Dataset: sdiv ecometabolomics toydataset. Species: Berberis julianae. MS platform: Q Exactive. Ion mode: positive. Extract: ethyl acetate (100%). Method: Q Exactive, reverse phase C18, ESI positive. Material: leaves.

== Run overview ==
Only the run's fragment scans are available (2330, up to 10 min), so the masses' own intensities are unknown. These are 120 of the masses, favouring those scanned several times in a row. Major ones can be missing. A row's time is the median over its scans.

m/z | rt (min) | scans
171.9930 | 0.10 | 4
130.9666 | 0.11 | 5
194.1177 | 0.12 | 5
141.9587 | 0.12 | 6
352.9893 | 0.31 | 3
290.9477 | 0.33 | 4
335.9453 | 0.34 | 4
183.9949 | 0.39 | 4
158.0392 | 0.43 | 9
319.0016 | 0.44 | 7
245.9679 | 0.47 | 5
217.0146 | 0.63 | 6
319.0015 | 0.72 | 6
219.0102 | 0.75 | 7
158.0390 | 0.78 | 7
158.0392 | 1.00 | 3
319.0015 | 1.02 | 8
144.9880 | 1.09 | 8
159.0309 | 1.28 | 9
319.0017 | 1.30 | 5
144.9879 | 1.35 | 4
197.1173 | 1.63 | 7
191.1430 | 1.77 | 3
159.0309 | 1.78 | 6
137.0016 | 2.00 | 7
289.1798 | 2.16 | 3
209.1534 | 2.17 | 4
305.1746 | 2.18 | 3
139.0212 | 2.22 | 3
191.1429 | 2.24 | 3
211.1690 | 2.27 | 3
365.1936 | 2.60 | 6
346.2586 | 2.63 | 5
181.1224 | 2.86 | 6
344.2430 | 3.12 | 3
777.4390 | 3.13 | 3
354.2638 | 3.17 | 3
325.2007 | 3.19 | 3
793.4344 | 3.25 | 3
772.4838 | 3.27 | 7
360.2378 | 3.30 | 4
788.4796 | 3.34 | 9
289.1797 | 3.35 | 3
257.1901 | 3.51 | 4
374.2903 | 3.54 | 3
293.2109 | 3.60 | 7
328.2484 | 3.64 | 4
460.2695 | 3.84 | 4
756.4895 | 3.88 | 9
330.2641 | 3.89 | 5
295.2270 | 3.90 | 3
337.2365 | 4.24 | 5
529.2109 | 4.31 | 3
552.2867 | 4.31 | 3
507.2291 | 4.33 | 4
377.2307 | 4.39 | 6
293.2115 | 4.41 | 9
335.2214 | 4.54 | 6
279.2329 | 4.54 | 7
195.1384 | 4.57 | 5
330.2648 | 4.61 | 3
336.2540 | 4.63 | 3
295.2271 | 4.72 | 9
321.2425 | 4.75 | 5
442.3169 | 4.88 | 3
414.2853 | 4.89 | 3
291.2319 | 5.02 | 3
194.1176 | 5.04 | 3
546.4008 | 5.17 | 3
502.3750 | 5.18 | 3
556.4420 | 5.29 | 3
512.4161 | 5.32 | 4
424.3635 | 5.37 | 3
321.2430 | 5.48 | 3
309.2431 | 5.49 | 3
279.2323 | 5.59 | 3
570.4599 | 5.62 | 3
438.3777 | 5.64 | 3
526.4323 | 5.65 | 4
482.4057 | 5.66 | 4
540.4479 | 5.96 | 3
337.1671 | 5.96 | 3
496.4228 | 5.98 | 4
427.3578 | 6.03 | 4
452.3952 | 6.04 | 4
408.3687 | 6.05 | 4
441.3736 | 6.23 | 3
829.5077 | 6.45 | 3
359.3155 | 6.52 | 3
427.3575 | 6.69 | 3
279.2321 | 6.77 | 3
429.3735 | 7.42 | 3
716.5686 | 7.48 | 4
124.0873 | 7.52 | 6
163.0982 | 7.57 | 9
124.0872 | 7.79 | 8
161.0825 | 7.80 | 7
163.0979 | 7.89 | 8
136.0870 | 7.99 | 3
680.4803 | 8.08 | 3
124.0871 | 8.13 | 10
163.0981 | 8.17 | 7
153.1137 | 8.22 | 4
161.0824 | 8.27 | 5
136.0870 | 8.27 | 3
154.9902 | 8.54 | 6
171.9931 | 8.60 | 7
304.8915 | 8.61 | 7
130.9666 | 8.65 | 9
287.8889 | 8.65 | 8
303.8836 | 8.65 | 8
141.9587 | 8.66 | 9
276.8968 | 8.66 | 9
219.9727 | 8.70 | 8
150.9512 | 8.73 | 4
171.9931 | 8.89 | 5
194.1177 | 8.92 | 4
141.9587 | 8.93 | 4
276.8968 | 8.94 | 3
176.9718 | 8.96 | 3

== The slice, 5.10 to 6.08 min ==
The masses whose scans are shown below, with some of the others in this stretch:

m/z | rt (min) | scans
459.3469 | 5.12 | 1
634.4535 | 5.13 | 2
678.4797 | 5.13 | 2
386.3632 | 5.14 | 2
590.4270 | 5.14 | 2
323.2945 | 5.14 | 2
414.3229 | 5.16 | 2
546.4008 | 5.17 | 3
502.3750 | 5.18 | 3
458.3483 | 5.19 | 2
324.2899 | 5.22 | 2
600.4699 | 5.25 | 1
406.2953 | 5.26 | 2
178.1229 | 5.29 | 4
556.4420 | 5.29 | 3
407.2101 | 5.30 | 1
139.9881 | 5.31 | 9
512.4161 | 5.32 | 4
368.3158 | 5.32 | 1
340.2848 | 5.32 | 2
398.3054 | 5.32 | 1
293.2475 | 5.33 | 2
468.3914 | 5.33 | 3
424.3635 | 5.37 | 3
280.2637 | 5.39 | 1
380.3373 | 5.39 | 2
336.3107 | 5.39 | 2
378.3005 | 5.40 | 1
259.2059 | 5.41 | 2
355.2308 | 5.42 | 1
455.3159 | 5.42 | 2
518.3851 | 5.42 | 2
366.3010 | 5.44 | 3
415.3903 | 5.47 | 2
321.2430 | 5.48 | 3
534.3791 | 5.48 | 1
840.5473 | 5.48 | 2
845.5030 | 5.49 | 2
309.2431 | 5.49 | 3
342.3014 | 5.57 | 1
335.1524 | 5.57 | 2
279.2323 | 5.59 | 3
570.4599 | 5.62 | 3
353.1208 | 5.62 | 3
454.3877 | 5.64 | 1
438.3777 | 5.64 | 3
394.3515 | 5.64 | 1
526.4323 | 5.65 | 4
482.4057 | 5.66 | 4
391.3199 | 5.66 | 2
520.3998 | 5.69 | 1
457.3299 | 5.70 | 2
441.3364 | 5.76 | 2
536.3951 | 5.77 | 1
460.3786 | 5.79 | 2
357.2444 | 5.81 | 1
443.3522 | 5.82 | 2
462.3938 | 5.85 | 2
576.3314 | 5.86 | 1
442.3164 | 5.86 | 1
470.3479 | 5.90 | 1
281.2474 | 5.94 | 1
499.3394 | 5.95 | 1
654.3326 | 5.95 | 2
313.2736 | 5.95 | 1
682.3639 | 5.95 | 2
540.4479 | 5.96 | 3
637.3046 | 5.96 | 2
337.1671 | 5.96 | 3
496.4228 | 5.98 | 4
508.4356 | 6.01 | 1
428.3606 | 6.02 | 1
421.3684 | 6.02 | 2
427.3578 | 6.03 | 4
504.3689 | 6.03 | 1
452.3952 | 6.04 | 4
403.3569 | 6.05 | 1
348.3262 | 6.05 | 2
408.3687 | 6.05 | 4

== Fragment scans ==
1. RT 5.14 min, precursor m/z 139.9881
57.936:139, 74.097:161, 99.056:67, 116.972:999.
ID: Reads as inorganic or metal-containing ion. This scan alone may not settle the call.

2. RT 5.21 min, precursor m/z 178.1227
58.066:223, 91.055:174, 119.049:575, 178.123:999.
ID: Composition C11H16NO+; not identified further.
Assigned peaks:
- 178.123 C11H16NO+ (precursor)
- 119.049 C8H7O+
- 91.055 C7H7+
- 58.066 C3H8N+
Chance of each structure for C11H16NO [M]+:
- 0.34 (3-formylphenyl)methyl-trimethylazanium, C[N+](C)(C)Cc1cccc(C=O)c1
- 0.27 (2-formylphenyl)methyl-trimethylazanium, C[N+](C)(C)Cc1ccccc1C=O
- 0.16 trimethyl(phenacyl)azanium, C[N+](C)(C)CC(=O)c1ccccc1
- 0.04 (4-formylphenyl)methyl-trimethylazanium, C[N+](C)(C)Cc1ccc(C=O)cc1
- 0.19 other

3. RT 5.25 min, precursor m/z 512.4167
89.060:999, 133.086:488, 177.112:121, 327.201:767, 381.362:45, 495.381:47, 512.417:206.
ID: C26H58NO8+; most likely C26H54O8 as [M+NH4]+. No structure assigned. Likely class: Organooxygen compounds.
Assigned peaks:
- 512.417 C26H58NO8+ (precursor)
- 327.201 C14H31O8+
- 177.112 C8H17O4+
- 133.086 C6H13O3+
- 89.060 C4H9O2+

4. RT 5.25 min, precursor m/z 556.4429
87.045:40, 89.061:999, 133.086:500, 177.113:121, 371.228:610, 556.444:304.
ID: C28H62NO9+; most likely C28H58O9 as [M+NH4]+. No structure assigned.
Assigned peaks:
- 556.444 C28H62NO9+ (precursor)
- 371.228 C16H35O9+
- 177.113 C8H17O4+
- 133.086 C6H13O3+
- 89.061 C4H9O2+
- 87.045 C4H7O2+
Chance of each structure for C28H58O9 [M+NH4]+:
- 0.54 Octaethylene glycol monododecyl ether, CCCCCCCCCCCCOCCOCCOCCOCCOCCOCCOCCOCCO
- 0.46 other

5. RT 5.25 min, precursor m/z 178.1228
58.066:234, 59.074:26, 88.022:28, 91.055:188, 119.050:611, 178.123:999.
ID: Composition C11H16NO+; not identified further. Likely class: Benzene and substituted derivatives.
Assigned peaks:
- 178.123 C11H16NO+ (precursor)
- 119.050 C8H7O+
- 91.055 C7H7+
- 58.066 C3H8N+
Chance of each structure for C11H16NO [M]+:
- 0.34 (3-formylphenyl)methyl-trimethylazanium, C[N+](C)(C)Cc1cccc(C=O)c1
- 0.27 (2-formylphenyl)methyl-trimethylazanium, C[N+](C)(C)Cc1ccccc1C=O
- 0.16 trimethyl(phenacyl)azanium, C[N+](C)(C)CC(=O)c1ccccc1
- 0.04 (4-formylphenyl)methyl-trimethylazanium, C[N+](C)(C)Cc1ccc(C=O)cc1
- 0.19 other

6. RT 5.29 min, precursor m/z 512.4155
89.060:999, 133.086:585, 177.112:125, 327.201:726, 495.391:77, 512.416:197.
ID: C26H58NO8+; most likely C26H54O8 as [M+NH4]+. No structure assigned. Likely class: Organooxygen compounds.
Assigned peaks:
- 512.416 C26H58NO8+ (precursor)
- 495.391 C26H55O8+
- 327.201 C14H31O8+
- 177.112 C8H17O4+
- 133.086 C6H13O3+
- 89.060 C4H9O2+

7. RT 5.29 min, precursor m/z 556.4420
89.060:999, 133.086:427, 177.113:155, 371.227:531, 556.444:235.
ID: C28H62NO9+; most likely C28H58O9 as [M+NH4]+. No structure assigned. Likely class: Organooxygen compounds.
Assigned peaks:
- 556.444 C28H62NO9+ (precursor)
- 371.227 C16H35O9+
- 177.113 C8H17O4+
- 133.086 C6H13O3+
- 89.060 C4H9O2+
Chance of each structure for C28H58O9 [M+NH4]+:
- 0.54 Octaethylene glycol monododecyl ether, CCCCCCCCCCCCOCCOCCOCCOCCOCCOCCOCCOCCO
- 0.46 other

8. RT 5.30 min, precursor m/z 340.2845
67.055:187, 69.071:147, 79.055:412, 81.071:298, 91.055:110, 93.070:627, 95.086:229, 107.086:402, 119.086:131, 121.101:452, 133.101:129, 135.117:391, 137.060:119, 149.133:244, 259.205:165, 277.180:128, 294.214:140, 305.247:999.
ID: C20H38NO3+; most likely C20H34O3 as [M+NH4]+. No structure assigned.
Assigned peaks:
- 305.247 C20H33O2+
- 259.205 C18H27O+
- 149.133 C11H17+
- 137.060 C8H9O2+
- 135.117 C10H15+
- 133.101 C10H13+
- 121.101 C9H13+
- 119.086 C9H11+
- 107.086 C8H11+
- 95.086 C7H11+
- 93.070 C7H9+
- 91.055 C7H7+
- 81.071 C6H9+
- 79.055 C6H7+
- 69.071 C5H9+
- 67.055 C5H7+

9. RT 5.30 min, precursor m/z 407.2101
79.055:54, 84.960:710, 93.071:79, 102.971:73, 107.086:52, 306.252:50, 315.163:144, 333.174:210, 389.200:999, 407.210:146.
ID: Losses from the precursor: H2O to 389.200. By mass alone: 107.086 C8H11+, 93.071 C7H9+, 79.055 C6H7+. No formula scored well. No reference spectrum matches.

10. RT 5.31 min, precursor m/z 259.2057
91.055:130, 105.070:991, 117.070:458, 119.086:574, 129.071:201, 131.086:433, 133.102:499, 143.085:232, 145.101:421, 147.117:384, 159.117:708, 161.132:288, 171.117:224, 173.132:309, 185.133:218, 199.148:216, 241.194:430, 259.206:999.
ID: Composition C18H27O+; not identified further. Likely class: Fatty Acyls.
Assigned peaks:
- 259.206 C18H27O+ (precursor)
- 185.133 C14H17+
- 173.132 C13H17+
- 171.117 C13H15+
- 159.117 C12H15+
- 147.117 C11H15+
- 145.101 C11H13+
- 143.085 C11H11+
- 133.102 C10H13+
- 131.086 C10H11+
- 129.071 C10H9+
- 119.086 C9H11+
- 117.070 C9H9+
- 105.070 C8H9+
- 91.055 C7H7+

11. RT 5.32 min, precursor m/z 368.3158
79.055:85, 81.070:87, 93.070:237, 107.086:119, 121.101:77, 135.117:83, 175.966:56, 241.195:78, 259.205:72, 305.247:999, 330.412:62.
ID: Ion formula probably C22H42NO3+.
Assigned peaks:
- 305.247 C20H33O2+
- 135.117 C10H15+
- 121.101 C9H13+
- 107.086 C8H11+
- 93.070 C7H9+
- 81.070 C6H9+
- 79.055 C6H7+

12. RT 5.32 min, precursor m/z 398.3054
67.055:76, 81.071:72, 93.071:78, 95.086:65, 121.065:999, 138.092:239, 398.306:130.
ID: C26H40NO2+; most likely C26H39NO2 as [M+H]+. No structure assigned.
Assigned peaks:
- 398.306 C26H40NO2+ (precursor)
- 138.092 C8H12NO+
- 121.065 C8H9O+
- 95.086 C7H11+
- 93.071 C7H9+
- 81.071 C6H9+
- 67.055 C5H7+

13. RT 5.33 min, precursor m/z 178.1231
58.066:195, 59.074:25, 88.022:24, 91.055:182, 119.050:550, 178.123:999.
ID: Composition C11H16NO+; not identified further. Likely class: Benzene and substituted derivatives.
Assigned peaks:
- 178.123 C11H16NO+ (precursor)
- 119.050 C8H7O+
- 91.055 C7H7+
- 58.066 C3H8N+
Chance of each structure for C11H16NO [M]+:
- 0.34 (3-formylphenyl)methyl-trimethylazanium, C[N+](C)(C)Cc1cccc(C=O)c1
- 0.27 (2-formylphenyl)methyl-trimethylazanium, C[N+](C)(C)Cc1ccccc1C=O
- 0.16 trimethyl(phenacyl)azanium, C[N+](C)(C)CC(=O)c1ccccc1
- 0.04 (4-formylphenyl)methyl-trimethylazanium, C[N+](C)(C)Cc1ccc(C=O)cc1
- 0.19 other

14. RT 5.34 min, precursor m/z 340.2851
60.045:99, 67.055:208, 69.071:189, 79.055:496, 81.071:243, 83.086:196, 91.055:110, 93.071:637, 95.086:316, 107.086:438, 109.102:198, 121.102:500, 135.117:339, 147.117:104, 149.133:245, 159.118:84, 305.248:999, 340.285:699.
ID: C20H38NO3+; most likely C20H34O3 as [M+NH4]+. No structure assigned.
Assigned peaks:
- 340.285 C20H38NO3+ (precursor)
- 305.248 C20H33O2+
- 159.118 C12H15+
- 149.133 C11H17+
- 147.117 C11H15+
- 135.117 C10H15+
- 121.102 C9H13+
- 109.102 C8H13+
- 107.086 C8H11+
- 95.086 C7H11+
- 93.071 C7H9+
- 91.055 C7H7+
- 83.086 C6H11+
- 81.071 C6H9+
- 79.055 C6H7+
- 69.071 C5H9+
- 67.055 C5H7+

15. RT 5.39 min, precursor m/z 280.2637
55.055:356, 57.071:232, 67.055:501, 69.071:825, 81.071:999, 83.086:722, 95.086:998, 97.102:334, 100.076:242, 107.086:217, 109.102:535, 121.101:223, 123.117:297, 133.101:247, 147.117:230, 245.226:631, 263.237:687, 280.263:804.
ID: Composition C18H34NO+; not identified further. Likely class: Fatty Acyls.
Assigned peaks:
- 280.263 C18H34NO+ (precursor)
- 263.237 C18H31O+
- 245.226 C18H29+
- 147.117 C11H15+
- 133.101 C10H13+
- 123.117 C9H15+
- 121.101 C9H13+
- 109.102 C8H13+
- 107.086 C8H11+
- 100.076 C5H10NO+
- 97.102 C7H13+
- 95.086 C7H11+
- 83.086 C6H11+
- 81.071 C6H9+
- 69.071 C5H9+
- 67.055 C5H7+
- 57.071 C4H9+
- 55.055 C4H7+

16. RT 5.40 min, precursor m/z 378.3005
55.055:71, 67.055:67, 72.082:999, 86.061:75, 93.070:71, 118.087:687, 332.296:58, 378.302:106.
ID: Composition C23H40NO3+; not identified further.
Assigned peaks:
- 378.302 C23H40NO3+ (precursor)
- 332.296 C22H38NO+
- 118.087 C5H12NO2+
- 93.070 C7H9+
- 86.061 C4H8NO+
- 72.082 C4H10N+
- 67.055 C5H7+
- 55.055 C4H7+

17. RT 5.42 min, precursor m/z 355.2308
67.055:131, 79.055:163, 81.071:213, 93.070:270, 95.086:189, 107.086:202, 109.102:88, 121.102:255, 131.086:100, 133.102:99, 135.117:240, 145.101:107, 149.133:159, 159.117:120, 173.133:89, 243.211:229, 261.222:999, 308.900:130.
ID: By mass alone: 149.133 C11H17+, 145.101 C11H13+, 135.117 C10H15+, 133.102 C10H13+, 131.086 C10H11+, 121.102 C9H13+, 109.102 C8H13+, 107.086 C8H11+, 95.086 C7H11+, 93.070 C7H9+, 81.071 C6H9+, 79.055 C6H7+, 67.055 C5H7+. Ranked ion formulas (unconfirmed): C20H35O3S+ 0.34. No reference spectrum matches.

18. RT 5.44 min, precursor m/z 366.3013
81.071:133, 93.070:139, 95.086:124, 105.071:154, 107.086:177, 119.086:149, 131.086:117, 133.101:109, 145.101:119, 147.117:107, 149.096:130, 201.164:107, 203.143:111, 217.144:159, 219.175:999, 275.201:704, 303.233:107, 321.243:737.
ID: Ion formula probably C22H40NO3+.
Assigned peaks:
- 321.243 C20H33O3+
- 303.233 C20H31O2+
- 219.175 C15H23O+
- 201.164 C15H21+
- 149.096 C10H13O+
- 147.117 C11H15+
- 145.101 C11H13+
- 133.101 C10H13+
- 131.086 C10H11+
- 119.086 C9H11+
- 107.086 C8H11+
- 105.071 C8H9+
- 95.086 C7H11+
- 93.070 C7H9+
- 81.071 C6H9+

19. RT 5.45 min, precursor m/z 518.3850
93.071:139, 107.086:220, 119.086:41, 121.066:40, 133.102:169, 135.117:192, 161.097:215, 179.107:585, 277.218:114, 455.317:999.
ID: Ion formula probably C31H52NO5+.
Assigned peaks:
- 455.317 C29H43O4+
- 277.218 C18H29O2+
- 179.107 C11H15O2+
- 161.097 C11H13O+
- 135.117 C10H15+
- 133.102 C10H13+
- 121.066 C8H9O+
- 119.086 C9H11+
- 107.086 C8H11+
- 93.071 C7H9+

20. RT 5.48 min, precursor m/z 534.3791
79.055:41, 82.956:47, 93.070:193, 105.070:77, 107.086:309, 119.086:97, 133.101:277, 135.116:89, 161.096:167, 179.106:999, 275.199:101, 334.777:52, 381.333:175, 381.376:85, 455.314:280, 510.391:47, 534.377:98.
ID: Ion formula probably C31H52NO6+.
Assigned peaks:
- 534.377 C31H52NO6+ (precursor)
- 455.314 C29H43O4+
- 381.376 C25H49O2+
- 179.106 C11H15O2+
- 161.096 C11H13O+
- 135.116 C10H15+
- 133.101 C10H13+
- 119.086 C9H11+
- 107.086 C8H11+
- 105.070 C8H9+
- 93.070 C7H9+
- 79.055 C6H7+

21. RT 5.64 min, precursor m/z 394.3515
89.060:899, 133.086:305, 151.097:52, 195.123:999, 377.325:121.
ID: C21H48NO5+; most likely C21H44O5 as [M+NH4]+. No structure assigned. Likely class: Organooxygen compounds. This scan alone may not settle the call.
Assigned peaks:
- 377.325 C21H45O5+
- 195.123 C8H19O5+
- 151.097 C6H15O4+
Chance of each structure for C21H44O5 [M+NH4]+:
- 0.10 2-[2-[2-(2-tridecoxyethoxy)ethoxy]ethoxy]ethanol, CCCCCCCCCCCCCOCCOCCOCCOCCO
- 0.05 2-[2-[2-(2-tridecan-7-yloxyethoxy)ethoxy]ethoxy]ethanol, CCCCCCC(CCCCCC)OCCOCCOCCOCCO
- 0.04 CCCCCCCCCCCC(C)OCCOCCOCCOCCO (in silico)
- 0.81 other

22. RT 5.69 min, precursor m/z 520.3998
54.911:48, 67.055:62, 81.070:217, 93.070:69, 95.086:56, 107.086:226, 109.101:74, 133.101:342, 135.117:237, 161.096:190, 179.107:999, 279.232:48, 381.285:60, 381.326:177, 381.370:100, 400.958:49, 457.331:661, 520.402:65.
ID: Ion formula probably C31H54NO5+.
Assigned peaks:
- 520.402 C31H54NO5+ (precursor)
- 457.331 C29H45O4+
- 279.232 C18H31O2+
- 179.107 C11H15O2+
- 161.096 C11H13O+
- 135.117 C10H15+
- 133.101 C10H13+
- 109.101 C8H13+
- 107.086 C8H11+
- 95.086 C7H11+
- 93.070 C7H9+
- 81.070 C6H9+
- 67.055 C5H7+

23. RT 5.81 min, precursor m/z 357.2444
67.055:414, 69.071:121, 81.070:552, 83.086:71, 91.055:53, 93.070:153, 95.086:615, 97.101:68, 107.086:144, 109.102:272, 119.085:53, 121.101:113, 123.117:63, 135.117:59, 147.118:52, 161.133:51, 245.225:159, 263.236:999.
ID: By mass alone: 161.133 C12H17+, 147.118 C11H15+, 135.117 C10H15+, 123.117 C9H15+, 121.101 C9H13+, 119.085 C9H11+, 109.102 C8H13+, 107.086 C8H11+, 97.101 C7H13+, 95.086 C7H11+, 93.070 C7H9+, 91.055 C7H7+, 83.086 C6H11+, 81.070 C6H9+, 69.071 C5H9+, 67.055 C5H7+. Ranked ion formulas (unconfirmed): C23H33O3+ 0.31. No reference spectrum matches.

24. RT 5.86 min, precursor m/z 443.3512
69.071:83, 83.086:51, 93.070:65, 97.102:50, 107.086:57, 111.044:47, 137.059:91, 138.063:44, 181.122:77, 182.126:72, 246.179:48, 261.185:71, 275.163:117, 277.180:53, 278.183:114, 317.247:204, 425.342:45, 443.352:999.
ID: Ion formula probably C29H47O3+.
Assigned peaks:
- 443.352 C29H47O3+ (precursor)
- 425.342 C29H45O2+
- 317.247 C21H33O2+
- 277.180 C17H25O3+
- 261.185 C17H25O2+
- 181.122 C11H17O2+
- 137.059 C8H9O2+
- 111.044 C6H7O2+
- 107.086 C8H11+
- 97.102 C7H13+
- 93.070 C7H9+
- 83.086 C6H11+
- 69.071 C5H9+
Chance of each structure:
- 0.15 Lexacalcitol, C=C1C(=CC=C2CCCC3(C)C2CCC3C(C)OCCCC(O)(CC)CC)CC(O)CC1O as [M+H-H2O]+
- 0.05 CC=C(CCC(C)C1CCC2C1(C)CCC(O)C2(O)CCc1cc(O)ccc1C)C(C)C as [M+H]+
- 0.04 CC(=O)OC1CC2(C)C(=CC1=O)CCC1C2CCC2(C)C(C(C)CCCC(C)C)CCC12 as [M+H]+
- 0.76 other

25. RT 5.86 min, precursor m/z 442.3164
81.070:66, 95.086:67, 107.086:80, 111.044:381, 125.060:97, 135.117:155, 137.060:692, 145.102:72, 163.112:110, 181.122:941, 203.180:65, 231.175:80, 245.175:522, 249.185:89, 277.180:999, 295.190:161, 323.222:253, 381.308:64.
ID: Ion formula probably C24H44NO6+.
Assigned peaks:
- 323.222 C19H31O4+
- 295.190 C17H27O4+
- 249.185 C16H25O2+
- 245.175 C13H25O4+
- 231.175 C16H23O+
- 203.180 C15H23+
- 181.122 C11H17O2+
- 163.112 C11H15O+
- 145.102 C11H13+
- 137.060 C8H9O2+
- 135.117 C10H15+
- 125.060 C7H9O2+
- 111.044 C6H7O2+
- 107.086 C8H11+
- 95.086 C7H11+
- 81.070 C6H9+

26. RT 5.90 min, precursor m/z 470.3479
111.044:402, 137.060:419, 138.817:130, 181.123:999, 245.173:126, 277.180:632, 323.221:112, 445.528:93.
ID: Ion formula probably C26H48NO6+.
Assigned peaks:
- 323.221 C19H31O4+
- 181.123 C11H17O2+
- 137.060 C8H9O2+
- 111.044 C6H7O2+
Chance of each structure for C26H44O6 [M+NH4]+:
- 0.11 CCCCCCCCCCCCCC(O)CC1CC(O)CC2(CC3OC(=O)C=CC3O2)O1
- 0.89 other

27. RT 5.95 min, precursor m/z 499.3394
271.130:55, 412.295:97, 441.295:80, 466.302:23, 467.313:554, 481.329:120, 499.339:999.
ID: Losses from the precursor: H2O to 481.329, CH4O to 467.313. Ranked ion formulas (unconfirmed): C26H47N2O7+ 0.56. Top candidate: [M+H]+ of C26H46N2O7. Under C26H47N2O7+: fragments: 481.329 C26H45N2O6+, 467.313 C25H43N2O6+, 441.295 C23H41N2O6+, 271.130 C12H19N2O5+. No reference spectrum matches.

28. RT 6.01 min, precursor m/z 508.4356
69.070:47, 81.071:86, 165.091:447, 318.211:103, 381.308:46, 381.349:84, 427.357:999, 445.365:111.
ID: C31H58NO4+; most likely C31H54O4 as [M+NH4]+. No structure assigned. Likely class: Prenol lipids.
Assigned peaks:
- 427.357 C29H47O2+
- 165.091 C10H13O2+
- 81.071 C6H9+
- 69.070 C5H9+

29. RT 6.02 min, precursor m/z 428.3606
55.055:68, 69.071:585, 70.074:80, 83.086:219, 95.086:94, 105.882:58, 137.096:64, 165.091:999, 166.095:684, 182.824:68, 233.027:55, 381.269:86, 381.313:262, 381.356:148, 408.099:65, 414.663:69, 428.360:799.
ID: By mass alone: 95.086 C7H11+, 83.086 C6H11+, 69.071 C5H9+, 55.055 C4H7+. No formula scored well. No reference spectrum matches.

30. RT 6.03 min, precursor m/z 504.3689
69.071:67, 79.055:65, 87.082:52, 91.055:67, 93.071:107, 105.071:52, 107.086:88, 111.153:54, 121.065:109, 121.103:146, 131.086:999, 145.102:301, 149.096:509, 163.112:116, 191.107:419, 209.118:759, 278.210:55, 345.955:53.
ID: Ion formula probably C30H50NO5+.
Assigned peaks:
- 209.118 C12H17O3+
- 191.107 C12H15O2+
- 163.112 C11H15O+
- 149.096 C10H13O+
- 145.102 C11H13+
- 131.086 C10H11+
- 121.103 C9H13+
- 121.065 C8H9O+
- 107.086 C8H11+
- 105.071 C8H9+
- 93.071 C7H9+
- 91.055 C7H7+
- 87.082 C5H11O+
- 79.055 C6H7+
- 69.071 C5H9+

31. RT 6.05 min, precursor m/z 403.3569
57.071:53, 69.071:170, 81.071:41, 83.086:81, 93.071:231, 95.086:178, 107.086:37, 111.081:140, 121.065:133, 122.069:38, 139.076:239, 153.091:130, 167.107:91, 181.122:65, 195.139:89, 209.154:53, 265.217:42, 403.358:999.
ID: Ion formula probably C27H47O2+.
Assigned peaks:
- 403.358 C27H47O2+ (precursor)
- 265.217 C17H29O2+
- 209.154 C13H21O2+
- 195.139 C12H19O2+
- 167.107 C10H15O2+
- 153.091 C9H13O2+
- 139.076 C8H11O2+
- 121.065 C8H9O+
- 111.081 C7H11O+
- 107.086 C8H11+
- 95.086 C7H11+
- 93.071 C7H9+
- 83.086 C6H11+
- 81.071 C6H9+
- 69.071 C5H9+
- 57.071 C4H9+

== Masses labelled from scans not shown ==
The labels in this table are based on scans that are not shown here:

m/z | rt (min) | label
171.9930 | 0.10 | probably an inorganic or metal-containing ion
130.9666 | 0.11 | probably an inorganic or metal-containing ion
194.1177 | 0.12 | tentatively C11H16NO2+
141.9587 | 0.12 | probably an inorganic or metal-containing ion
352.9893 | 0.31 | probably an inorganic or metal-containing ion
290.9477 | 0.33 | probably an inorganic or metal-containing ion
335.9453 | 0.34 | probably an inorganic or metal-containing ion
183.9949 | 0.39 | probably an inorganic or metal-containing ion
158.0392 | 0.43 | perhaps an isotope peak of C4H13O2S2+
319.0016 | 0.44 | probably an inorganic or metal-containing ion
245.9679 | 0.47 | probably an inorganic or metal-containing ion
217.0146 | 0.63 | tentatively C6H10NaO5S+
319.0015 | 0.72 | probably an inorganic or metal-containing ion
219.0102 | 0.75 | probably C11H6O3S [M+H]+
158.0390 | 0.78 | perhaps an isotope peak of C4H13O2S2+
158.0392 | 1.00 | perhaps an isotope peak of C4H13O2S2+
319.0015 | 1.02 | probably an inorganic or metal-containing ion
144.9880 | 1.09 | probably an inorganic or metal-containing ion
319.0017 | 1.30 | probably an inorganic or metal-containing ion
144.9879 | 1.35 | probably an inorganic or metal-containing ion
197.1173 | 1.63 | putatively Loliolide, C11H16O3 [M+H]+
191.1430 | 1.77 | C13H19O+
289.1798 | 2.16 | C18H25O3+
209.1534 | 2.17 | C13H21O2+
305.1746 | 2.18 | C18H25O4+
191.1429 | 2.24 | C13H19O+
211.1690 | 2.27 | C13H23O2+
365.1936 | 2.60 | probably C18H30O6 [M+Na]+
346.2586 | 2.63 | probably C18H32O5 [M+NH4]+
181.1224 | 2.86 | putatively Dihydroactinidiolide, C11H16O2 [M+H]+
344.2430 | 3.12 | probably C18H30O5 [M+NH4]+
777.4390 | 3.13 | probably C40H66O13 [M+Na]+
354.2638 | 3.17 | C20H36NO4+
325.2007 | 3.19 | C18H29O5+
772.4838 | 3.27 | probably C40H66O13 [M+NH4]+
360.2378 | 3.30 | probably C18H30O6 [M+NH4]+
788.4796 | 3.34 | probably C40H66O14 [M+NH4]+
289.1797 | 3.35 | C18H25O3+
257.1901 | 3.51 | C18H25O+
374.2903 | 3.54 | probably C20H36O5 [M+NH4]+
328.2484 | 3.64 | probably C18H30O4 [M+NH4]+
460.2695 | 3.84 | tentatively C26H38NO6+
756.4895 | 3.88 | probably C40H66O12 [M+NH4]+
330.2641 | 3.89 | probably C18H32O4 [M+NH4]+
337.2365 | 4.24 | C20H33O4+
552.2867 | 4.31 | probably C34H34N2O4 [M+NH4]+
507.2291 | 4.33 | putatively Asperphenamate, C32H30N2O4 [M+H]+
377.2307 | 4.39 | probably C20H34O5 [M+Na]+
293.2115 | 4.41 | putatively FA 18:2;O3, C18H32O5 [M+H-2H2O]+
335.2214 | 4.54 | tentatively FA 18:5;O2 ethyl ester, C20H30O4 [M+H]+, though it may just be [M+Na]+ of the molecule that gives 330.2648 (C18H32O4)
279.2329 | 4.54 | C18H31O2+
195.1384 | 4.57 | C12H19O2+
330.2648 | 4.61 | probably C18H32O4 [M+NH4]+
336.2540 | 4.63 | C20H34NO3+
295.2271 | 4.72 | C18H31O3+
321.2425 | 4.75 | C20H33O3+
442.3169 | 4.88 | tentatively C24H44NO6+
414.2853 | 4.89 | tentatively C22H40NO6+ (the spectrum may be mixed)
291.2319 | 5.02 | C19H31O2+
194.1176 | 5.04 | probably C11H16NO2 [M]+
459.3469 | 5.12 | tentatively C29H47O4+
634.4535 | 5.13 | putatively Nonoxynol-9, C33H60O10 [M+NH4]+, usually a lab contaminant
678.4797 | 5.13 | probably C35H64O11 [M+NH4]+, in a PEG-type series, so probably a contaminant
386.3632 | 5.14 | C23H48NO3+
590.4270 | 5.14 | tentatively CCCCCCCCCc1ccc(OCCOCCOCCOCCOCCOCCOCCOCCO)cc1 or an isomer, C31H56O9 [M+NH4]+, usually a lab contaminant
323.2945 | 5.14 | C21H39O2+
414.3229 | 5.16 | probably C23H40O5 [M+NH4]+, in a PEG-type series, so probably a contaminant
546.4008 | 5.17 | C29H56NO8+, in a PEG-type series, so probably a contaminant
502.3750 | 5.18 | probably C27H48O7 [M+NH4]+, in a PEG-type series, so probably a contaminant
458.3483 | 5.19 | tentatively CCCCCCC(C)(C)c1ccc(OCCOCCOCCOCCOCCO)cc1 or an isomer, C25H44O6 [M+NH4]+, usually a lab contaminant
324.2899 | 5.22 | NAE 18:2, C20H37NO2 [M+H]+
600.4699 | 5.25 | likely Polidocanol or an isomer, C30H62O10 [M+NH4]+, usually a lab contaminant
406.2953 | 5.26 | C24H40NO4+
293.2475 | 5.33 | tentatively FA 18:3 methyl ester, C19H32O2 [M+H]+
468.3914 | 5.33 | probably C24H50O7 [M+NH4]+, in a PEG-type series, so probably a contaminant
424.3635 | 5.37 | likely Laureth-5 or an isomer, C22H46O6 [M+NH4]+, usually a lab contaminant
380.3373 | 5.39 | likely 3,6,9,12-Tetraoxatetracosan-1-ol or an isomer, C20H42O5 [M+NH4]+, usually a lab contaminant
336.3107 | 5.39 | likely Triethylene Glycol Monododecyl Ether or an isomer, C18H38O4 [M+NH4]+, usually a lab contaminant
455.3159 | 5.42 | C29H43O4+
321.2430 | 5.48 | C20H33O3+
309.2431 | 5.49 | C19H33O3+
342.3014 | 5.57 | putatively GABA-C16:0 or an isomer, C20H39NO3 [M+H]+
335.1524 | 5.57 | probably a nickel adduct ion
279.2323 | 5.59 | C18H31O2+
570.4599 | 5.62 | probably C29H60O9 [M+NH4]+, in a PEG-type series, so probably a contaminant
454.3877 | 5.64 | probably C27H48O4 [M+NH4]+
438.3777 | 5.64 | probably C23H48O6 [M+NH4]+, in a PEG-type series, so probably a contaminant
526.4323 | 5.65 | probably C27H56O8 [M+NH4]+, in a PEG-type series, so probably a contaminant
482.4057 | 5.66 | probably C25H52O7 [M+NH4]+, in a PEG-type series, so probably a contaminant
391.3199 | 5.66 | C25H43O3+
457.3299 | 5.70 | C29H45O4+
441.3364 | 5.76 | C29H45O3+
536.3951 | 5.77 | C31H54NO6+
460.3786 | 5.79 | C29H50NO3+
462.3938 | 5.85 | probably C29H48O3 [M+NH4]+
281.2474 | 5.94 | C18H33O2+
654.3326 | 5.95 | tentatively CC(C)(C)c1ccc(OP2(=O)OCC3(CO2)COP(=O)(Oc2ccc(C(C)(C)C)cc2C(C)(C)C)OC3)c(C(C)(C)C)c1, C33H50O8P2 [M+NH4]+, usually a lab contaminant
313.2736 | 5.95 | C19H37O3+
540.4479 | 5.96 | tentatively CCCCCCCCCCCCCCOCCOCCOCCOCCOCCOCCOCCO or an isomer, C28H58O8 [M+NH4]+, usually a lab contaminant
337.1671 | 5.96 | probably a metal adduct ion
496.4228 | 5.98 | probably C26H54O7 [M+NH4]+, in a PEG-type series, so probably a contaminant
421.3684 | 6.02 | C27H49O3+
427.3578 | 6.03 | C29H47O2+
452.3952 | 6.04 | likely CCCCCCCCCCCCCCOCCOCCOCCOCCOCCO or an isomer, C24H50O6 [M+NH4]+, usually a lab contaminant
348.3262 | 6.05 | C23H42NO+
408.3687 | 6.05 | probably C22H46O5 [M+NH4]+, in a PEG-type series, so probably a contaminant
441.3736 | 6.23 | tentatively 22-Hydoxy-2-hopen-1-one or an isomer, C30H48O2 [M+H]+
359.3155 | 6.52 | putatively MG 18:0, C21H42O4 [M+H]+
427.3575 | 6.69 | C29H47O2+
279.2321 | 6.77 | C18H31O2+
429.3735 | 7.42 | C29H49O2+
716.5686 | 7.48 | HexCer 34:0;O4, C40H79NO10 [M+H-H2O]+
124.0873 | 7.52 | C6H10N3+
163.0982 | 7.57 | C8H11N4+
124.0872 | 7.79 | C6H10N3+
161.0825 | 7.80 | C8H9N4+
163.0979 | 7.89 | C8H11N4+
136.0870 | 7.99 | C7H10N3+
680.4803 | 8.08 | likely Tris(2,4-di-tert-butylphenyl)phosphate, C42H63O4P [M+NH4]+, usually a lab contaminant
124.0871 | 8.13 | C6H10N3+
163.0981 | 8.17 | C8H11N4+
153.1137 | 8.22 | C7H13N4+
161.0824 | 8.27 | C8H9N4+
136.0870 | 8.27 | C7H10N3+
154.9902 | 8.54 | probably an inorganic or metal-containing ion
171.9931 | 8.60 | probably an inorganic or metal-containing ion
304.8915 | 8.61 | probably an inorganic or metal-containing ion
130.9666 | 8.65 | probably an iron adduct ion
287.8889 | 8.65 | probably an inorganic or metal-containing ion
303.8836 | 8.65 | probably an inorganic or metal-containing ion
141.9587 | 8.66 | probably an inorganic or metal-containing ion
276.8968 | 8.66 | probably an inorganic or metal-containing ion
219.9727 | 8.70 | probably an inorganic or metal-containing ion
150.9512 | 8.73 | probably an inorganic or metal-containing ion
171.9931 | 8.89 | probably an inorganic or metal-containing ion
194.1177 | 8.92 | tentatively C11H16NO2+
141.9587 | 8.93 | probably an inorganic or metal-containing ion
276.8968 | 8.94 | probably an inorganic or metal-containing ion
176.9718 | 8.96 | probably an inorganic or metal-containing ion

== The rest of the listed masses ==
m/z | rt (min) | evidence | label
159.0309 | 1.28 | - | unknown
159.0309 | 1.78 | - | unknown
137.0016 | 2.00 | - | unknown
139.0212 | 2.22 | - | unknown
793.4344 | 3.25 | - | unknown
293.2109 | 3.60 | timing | probably [M+H-H2O]+ of the molecule that gives 328.2484 (C18H30O4)
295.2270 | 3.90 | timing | probably [M+H-H2O]+ of the molecule that gives 330.2641 (C18H32O4)
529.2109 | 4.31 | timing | probably [M+Na]+ of the molecule that gives 507.2291 (putatively Asperphenamate)
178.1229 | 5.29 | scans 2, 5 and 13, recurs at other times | C11H16NO+ (perhaps background, or a peak's tail)
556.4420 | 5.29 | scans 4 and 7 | probably C28H58O9 [M+NH4]+, in a PEG-type series, so probably a contaminant
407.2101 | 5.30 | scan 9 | unknown
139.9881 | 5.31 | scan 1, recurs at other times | probably an inorganic or metal-containing ion (perhaps background, or a peak's tail)
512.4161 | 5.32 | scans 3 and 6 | probably C26H54O8 [M+NH4]+, in a PEG-type series, so probably a contaminant
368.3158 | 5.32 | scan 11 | tentatively C22H42NO3+
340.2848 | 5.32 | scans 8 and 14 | probably C20H34O3 [M+NH4]+
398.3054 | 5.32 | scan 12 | probably C26H39NO2 [M+H]+
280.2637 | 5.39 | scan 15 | C18H34NO+
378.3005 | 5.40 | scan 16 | C23H40NO3+
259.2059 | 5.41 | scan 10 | C18H27O+
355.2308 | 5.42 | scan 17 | unknown
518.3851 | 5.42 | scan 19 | tentatively C31H52NO5+
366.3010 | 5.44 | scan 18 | tentatively C22H40NO3+
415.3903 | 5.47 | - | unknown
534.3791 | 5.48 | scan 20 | tentatively C31H52NO6+
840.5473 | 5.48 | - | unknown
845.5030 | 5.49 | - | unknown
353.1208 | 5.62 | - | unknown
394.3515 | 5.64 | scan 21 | probably C21H44O5 [M+NH4]+, in a PEG-type series, so probably a contaminant
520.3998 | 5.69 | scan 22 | tentatively C31H54NO5+
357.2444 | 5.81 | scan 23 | unknown
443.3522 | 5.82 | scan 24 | tentatively C29H47O3+
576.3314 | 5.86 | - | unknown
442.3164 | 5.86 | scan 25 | tentatively C24H44NO6+
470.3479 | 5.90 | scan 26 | tentatively C26H48NO6+
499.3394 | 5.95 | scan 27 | unknown
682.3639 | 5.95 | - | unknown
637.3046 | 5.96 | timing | probably [M+H]+ of the molecule that gives 654.3326 (C33H50O8P2), usually a lab contaminant
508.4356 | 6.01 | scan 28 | probably C31H54O4 [M+NH4]+
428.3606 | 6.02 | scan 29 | unknown
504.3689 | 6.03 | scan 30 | tentatively C30H50NO5+
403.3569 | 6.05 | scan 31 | tentatively C27H47O2+
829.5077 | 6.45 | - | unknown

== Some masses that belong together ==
- At 3.64 min, 2 masses probably come from one molecule, C18H30O4: 328.2484 [M+NH4]+ and 293.2109 [M+H-H2O]+.
- At 3.89 min, 2 masses probably come from one molecule, C18H32O4: 330.2641 [M+NH4]+ and 295.2270 [M+H-H2O]+.
- At 4.33 min, 2 masses probably come from one molecule, putatively Asperphenamate (C32H30N2O4): 507.2291 [M+H]+ and 529.2109 [M+Na]+.
- At 5.95 min, 2 masses probably come from one molecule, tentatively CC(C)(C)c1ccc(OP2(=O)OCC3(CO2)COP(=O)(Oc2ccc(C(C)(C)C)cc2C(C)(C)C)OC3)c(C(C)(C)C)c1 (C33H50O8P2), usually a lab contaminant: 654.3326 [M+NH4]+ and 637.3046 [M+H]+.